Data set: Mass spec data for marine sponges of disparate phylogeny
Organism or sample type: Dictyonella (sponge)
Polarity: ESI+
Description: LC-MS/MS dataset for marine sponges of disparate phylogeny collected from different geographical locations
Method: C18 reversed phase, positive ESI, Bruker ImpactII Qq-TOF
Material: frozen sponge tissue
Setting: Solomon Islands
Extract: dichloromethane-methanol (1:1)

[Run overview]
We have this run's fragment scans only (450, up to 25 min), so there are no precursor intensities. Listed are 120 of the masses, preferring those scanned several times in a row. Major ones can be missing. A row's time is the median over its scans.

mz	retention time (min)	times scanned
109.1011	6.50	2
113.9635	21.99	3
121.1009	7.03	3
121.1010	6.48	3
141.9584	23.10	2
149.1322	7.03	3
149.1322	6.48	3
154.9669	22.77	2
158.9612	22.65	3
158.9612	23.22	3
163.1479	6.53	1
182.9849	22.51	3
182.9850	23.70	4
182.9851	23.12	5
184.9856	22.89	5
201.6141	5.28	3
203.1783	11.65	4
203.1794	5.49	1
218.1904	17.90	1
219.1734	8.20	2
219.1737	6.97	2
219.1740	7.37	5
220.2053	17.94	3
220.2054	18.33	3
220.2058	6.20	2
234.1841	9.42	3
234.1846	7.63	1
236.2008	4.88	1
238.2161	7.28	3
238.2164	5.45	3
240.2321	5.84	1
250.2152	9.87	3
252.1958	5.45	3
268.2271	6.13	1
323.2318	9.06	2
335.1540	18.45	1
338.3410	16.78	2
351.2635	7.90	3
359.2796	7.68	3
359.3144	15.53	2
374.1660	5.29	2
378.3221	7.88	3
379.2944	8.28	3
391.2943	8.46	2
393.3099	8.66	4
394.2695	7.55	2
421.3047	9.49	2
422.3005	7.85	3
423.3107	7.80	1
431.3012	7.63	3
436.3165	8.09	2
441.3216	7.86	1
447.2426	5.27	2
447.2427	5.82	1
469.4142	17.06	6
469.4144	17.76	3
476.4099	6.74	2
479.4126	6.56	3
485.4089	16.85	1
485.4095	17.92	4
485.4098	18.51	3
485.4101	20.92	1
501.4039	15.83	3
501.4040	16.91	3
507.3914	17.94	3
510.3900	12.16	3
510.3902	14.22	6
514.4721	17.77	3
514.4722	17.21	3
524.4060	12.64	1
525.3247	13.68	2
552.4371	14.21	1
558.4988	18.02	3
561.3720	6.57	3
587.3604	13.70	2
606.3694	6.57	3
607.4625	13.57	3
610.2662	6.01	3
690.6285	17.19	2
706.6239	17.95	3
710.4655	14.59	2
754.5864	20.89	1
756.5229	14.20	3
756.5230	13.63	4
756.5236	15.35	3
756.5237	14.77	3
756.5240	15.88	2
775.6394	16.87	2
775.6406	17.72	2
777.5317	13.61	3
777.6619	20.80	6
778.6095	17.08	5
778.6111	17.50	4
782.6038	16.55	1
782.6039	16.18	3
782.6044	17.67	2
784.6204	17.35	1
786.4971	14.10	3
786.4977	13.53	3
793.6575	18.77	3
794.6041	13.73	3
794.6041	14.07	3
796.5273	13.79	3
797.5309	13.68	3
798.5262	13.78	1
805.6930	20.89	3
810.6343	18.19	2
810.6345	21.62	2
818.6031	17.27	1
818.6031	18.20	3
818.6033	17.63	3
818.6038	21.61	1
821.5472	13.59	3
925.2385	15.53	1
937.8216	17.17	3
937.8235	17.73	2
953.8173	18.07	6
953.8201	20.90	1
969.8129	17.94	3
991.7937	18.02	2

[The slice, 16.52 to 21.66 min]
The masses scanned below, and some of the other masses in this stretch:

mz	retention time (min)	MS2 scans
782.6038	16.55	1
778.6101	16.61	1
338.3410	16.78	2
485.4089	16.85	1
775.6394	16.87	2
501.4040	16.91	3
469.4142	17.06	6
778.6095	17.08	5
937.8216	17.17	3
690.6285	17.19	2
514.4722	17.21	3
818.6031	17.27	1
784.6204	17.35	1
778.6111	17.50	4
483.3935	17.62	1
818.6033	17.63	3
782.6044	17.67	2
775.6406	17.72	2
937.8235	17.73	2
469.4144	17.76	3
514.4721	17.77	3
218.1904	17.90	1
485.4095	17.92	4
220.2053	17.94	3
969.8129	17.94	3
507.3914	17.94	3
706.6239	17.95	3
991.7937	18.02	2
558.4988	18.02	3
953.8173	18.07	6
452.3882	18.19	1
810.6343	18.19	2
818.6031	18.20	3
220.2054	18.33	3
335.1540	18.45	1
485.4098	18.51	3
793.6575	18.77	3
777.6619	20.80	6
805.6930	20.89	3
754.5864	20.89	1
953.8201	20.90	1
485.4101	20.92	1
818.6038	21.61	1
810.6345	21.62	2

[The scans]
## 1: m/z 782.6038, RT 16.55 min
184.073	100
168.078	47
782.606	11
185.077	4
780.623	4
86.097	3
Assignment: Peaks explained: 184.073 C5H15NO4P+, 168.078 C5H15NO3P+. Best ion formula, uncertain: C45H85NO7P+. Estimated probability 0.74.

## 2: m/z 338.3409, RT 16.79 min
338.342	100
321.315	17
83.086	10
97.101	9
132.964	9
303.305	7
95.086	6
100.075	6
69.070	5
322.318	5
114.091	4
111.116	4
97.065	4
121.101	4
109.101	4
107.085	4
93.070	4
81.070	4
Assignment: Likely formula C22H43NO ([M+H]+, ion C22H44NO+). Estimated probability 0.94.

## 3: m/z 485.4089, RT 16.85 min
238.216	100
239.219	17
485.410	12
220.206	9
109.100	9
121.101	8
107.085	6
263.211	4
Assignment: Best ion formula, uncertain: C31H53N2O2+. Estimated probability 0.65.

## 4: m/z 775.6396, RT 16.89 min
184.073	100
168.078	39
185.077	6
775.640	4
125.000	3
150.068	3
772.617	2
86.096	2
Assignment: Best ion formula, uncertain: C44H89NO7P+. What was isolated is the M+1 isotope of that ion. Estimated probability 0.51.

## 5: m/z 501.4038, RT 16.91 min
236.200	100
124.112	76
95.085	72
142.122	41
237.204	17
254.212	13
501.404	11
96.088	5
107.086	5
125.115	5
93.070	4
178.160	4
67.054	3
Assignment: Assigned product ions: 236.200 C15H26NO+, 124.112 C8H14N+, 95.085 C7H11+. Best ion formula, uncertain: C31H53N2O3+. Estimated probability 0.76.

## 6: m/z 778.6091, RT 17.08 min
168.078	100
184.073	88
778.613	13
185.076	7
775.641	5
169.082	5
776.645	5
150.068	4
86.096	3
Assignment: Probably PC O-38:4, C46H86NO7P, as [M+H-H2O]+. Estimated probability 0.81.

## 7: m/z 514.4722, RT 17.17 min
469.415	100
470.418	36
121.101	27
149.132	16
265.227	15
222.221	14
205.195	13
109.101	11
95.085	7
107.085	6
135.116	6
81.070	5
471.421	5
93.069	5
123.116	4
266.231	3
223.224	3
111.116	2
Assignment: Mass differences fit C2H7N to 469.415. Best ion formula, uncertain: C33H60N3O+. Estimated probability 0.66.

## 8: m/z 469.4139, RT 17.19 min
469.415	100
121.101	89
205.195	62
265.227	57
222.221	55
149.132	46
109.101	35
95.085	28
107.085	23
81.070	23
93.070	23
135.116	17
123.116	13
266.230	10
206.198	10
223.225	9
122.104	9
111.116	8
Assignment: Likely formula C31H52N2O ([M+H]+, ion C31H53N2O+). Estimated probability 0.98.
Possible structures for C31H52N2O [M+H]+ (probability):
  CC(C)=CCCC(C)(NC(=O)NC(C)(CCC=C(C)C)C1CC=C(C)CC1)C1CC=C(C)CC1 (12%)
  C=C1CCCC2(C)CCC(C(C)C)C(NC(=O)NC3C(C(C)C)CCC4(C)CCCC(=C)C34)C12 (4%)
  CC1=CCC(C(C)(C)NC(=O)NC(C)(C)C2CC=C(C)CCC=C(C)CC2)CCC(C)=CCC1 (4%)
  not listed (80%)

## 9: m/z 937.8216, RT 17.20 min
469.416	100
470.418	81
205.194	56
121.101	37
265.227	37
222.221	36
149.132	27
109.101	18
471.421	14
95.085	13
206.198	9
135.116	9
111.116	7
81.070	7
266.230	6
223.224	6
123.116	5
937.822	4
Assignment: Best ion formula, uncertain: C62H105N4O2+. Estimated probability 0.68.

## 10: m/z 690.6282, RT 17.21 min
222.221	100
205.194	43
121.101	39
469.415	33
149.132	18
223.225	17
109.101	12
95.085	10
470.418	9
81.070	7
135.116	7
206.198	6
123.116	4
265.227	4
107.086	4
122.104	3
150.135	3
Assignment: Fragments with one fitting formula: 149.132 C11H17+, 135.116 C10H15+, 109.101 C8H13+, 95.085 C7H11+, 81.070 C6H9+. Ranked ion formulas (unconfirmed): C44H85NO2P+, score 0.14.

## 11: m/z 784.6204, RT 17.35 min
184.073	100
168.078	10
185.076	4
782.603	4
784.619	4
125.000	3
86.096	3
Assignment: The ion is C45H87NO7P+. Estimated probability 0.94.

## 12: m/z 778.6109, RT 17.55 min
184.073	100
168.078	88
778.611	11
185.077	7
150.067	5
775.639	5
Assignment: Assigned product ions: 184.073 C5H15NO4P+, 168.078 C5H15NO3P+. Probably PC O-38:4, C46H86NO7P, as [M+H-H2O]+. Estimated probability 0.81.

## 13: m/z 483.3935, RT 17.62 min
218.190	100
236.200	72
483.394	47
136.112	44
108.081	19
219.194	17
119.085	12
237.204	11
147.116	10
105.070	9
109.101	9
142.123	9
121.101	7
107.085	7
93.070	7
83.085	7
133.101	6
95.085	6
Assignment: Best ion formula, uncertain: C31H51N2O2+. Estimated probability 0.70.

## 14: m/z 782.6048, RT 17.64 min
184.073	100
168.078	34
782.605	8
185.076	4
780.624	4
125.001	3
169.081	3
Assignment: Best ion formula, uncertain: C45H85NO7P+. Estimated probability 0.85.

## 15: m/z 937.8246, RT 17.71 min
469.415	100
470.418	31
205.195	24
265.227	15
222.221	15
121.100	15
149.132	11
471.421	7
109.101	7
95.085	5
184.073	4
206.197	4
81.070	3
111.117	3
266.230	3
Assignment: Fragments: 469.415 C31H53N2O+, 265.227 C16H29N2O+, 222.221 C15H28N+, 205.195 C15H25+. Best ion formula, uncertain: C62H105N4O2+. Estimated probability 0.68.

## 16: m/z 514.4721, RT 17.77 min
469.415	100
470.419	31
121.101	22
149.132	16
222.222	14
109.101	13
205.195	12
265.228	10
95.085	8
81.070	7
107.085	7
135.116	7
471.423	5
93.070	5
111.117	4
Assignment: Mass differences fit C2H7N to 469.415. Best ion formula, uncertain: C33H60N3O+. Estimated probability 0.66.

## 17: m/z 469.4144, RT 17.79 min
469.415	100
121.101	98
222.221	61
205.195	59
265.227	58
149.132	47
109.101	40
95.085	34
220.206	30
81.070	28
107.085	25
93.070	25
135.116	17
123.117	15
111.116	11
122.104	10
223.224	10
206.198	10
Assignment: Fragments: 265.227 C16H29N2O+, 222.221 C15H28N+, 205.195 C15H25+. Likely formula C31H52N2O ([M+H]+, ion C31H53N2O+). Estimated probability 0.98.
Possible structures for C31H52N2O [M+H]+ (probability):
  CC(C)=CCCC(C)(NC(=O)NC(C)(CCC=C(C)C)C1CC=C(C)CC1)C1CC=C(C)CC1 (12%)
  C=C1CCCC2(C)CCC(C(C)C)C(NC(=O)NC3C(C(C)C)CCC4(C)CCCC(=C)C34)C12 (4%)
  CC1=CCC(C(C)(C)NC(=O)NC(C)(C)C2CC=C(C)CCC=C(C)CC2)CCC(C)=CCC1 (4%)
  not listed (80%)

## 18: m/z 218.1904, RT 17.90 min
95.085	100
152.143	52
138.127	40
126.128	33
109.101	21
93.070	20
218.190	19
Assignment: Fragment formulas: 152.143 C10H18N+, 95.085 C7H11+. Best ion formula, uncertain: C15H24N+. Estimated probability 0.89.

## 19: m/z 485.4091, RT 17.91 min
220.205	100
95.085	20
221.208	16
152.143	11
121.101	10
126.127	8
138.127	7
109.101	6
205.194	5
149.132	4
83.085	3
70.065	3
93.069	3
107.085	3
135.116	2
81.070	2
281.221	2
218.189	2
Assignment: Fragments: 220.205 C15H26N+, 152.143 C10H18N+, 138.127 C9H16N+, 126.127 C8H16N+, 109.101 C8H13+, 95.085 C7H11+. The ion is C31H53N2O2+. Estimated probability 0.98.

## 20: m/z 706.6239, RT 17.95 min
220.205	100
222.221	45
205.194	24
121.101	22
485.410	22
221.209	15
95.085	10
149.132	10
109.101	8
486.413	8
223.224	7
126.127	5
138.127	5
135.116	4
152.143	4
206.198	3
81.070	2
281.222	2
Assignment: Fragments with one fitting formula: 149.132 C11H17+, 126.127 C8H16N+, 109.101 C8H13+, 95.085 C7H11+.

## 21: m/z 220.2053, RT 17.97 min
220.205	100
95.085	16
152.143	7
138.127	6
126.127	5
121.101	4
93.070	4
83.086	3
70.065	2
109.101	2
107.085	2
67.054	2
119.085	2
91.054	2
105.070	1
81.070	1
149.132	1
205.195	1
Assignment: Assigned product ions: 152.143 C10H18N+, 138.127 C9H16N+, 95.085 C7H11+. The ion is C15H26N+. Estimated probability 0.99.

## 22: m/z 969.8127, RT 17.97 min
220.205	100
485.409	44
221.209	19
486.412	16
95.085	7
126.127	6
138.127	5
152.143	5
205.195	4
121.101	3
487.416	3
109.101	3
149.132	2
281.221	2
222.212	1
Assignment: Fragments with one fitting formula: 138.127 C9H16N+, 126.127 C8H16N+, 95.085 C7H11+.

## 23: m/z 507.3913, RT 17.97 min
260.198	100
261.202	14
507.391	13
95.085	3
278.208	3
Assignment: Likely formula C31H52N2O2 ([M+Na]+, ion C31H52N2NaO2+). Estimated probability 0.88. Class: Prenol lipids. This ion alone may not settle the call.

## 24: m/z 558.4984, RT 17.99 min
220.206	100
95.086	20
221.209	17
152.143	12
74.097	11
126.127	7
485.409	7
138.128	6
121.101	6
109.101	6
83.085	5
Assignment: Fragments with one fitting formula: 152.143 C10H18N+, 138.128 C9H16N+, 126.127 C8H16N+, 95.086 C7H11+, 74.097 C4H12N+. Ranked ion formulas (unconfirmed): C35H64N3O2+, score 0.37; C40H64N+, score 0.11; C33H69NO3P+, score 0.10.

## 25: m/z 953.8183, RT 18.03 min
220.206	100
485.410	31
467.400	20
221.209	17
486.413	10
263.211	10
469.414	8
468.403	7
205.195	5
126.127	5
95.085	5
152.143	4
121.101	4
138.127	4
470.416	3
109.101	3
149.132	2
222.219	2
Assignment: Fragments with one fitting formula: 126.127 C8H16N+, 95.085 C7H11+.

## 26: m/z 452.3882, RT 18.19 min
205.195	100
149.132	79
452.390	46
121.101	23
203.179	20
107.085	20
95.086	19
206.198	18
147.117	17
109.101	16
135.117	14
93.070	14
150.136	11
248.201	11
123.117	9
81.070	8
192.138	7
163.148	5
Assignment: Best ion formula, uncertain: C31H50NO+. Estimated probability 0.88. Class: Prenol lipids.

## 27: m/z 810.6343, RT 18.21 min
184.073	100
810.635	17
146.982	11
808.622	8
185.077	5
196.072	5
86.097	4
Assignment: The ion is C47H89NO7P+. Estimated probability 0.98.

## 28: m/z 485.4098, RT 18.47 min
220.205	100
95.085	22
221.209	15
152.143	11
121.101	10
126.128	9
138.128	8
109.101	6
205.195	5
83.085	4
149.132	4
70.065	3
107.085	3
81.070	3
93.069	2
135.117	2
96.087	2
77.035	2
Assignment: The ion is C31H53N2O2+. Estimated probability 0.98.

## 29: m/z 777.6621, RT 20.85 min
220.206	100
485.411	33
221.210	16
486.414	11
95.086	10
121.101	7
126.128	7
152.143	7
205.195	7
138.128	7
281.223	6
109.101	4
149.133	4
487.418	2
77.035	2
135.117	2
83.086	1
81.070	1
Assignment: Fragments with one fitting formula: 152.143 C10H18N+, 138.128 C9H16N+, 126.128 C8H16N+, 95.086 C7H11+.

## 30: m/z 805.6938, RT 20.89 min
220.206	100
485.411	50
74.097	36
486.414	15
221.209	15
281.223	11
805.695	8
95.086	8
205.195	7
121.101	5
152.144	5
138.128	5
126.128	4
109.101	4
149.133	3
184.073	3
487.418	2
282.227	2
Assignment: Fragments with one fitting formula: 95.086 C7H11+, 74.097 C4H12N+.

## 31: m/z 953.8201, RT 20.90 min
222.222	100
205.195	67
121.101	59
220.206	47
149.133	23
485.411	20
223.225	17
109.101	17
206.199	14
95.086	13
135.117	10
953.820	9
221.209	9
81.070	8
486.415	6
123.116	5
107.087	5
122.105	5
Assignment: Fragments with one fitting formula: 149.133 C11H17+, 135.117 C10H15+, 109.101 C8H13+, 95.086 C7H11+, 81.070 C6H9+.

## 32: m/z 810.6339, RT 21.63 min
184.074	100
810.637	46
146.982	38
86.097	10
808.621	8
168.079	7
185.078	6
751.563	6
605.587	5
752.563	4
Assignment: The ion is C47H89NO7P+. Estimated probability 0.98. Class: Glycerophospholipids.

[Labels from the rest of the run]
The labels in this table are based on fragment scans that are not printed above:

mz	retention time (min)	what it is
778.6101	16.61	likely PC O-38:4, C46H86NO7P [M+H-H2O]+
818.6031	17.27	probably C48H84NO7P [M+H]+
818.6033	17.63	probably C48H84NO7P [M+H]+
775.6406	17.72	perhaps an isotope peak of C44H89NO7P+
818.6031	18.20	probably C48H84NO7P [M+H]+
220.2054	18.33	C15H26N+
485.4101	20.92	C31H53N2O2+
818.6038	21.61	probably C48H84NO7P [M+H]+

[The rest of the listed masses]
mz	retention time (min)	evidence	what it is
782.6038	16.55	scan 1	tentatively C45H85NO7P+
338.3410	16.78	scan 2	probably C22H43NO [M+H]+
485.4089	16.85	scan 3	tentatively C31H53N2O2+
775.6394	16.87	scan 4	perhaps an isotope peak of C44H89NO7P+
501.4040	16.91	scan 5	tentatively C31H53N2O3+
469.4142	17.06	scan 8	probably C31H52N2O [M+H]+
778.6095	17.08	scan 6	likely PC O-38:4, C46H86NO7P [M+H-H2O]+
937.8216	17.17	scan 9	tentatively C62H105N4O2+
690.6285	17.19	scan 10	not assigned
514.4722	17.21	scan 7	tentatively C33H60N3O+
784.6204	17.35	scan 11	C45H87NO7P+
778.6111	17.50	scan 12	likely PC O-38:4, C46H86NO7P [M+H-H2O]+
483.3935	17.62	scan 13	tentatively C31H51N2O2+
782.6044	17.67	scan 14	tentatively C45H85NO7P+
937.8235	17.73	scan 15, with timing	probably [2M+H]+ of the molecule that gives 469.4144 (C31H52N2O)
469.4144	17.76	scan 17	probably C31H52N2O [M+H]+
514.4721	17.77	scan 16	tentatively C33H60N3O+
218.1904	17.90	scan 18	tentatively C15H24N+
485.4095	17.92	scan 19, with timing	probably [M+H]+ of the molecule that gives 507.3914 (C31H52N2O2)
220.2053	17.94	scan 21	C15H26N+
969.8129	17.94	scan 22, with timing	probably [2M+H]+ of the molecule that gives 507.3914 (C31H52N2O2)
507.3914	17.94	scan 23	probably C31H52N2O2 [M+Na]+
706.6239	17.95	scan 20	not assigned
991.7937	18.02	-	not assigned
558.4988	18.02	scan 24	not assigned
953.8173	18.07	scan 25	not assigned
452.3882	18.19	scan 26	tentatively C31H50NO+
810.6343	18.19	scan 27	C47H89NO7P+
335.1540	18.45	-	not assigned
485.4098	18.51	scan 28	C31H53N2O2+
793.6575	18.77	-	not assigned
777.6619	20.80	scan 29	not assigned
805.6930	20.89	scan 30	not assigned
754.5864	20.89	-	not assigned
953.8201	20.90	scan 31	not assigned
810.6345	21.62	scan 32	C47H89NO7P+

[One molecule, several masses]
- At 17.76 min, 2 masses probably come from one molecule, C31H52N2O: 469.4144 [M+H]+ and 937.8235 [2M+H]+.
- At 17.94 min, 3 masses probably come from one molecule, C31H52N2O2: 507.3914 [M+Na]+, 485.4095 [M+H]+ and 969.8129 [2M+H]+.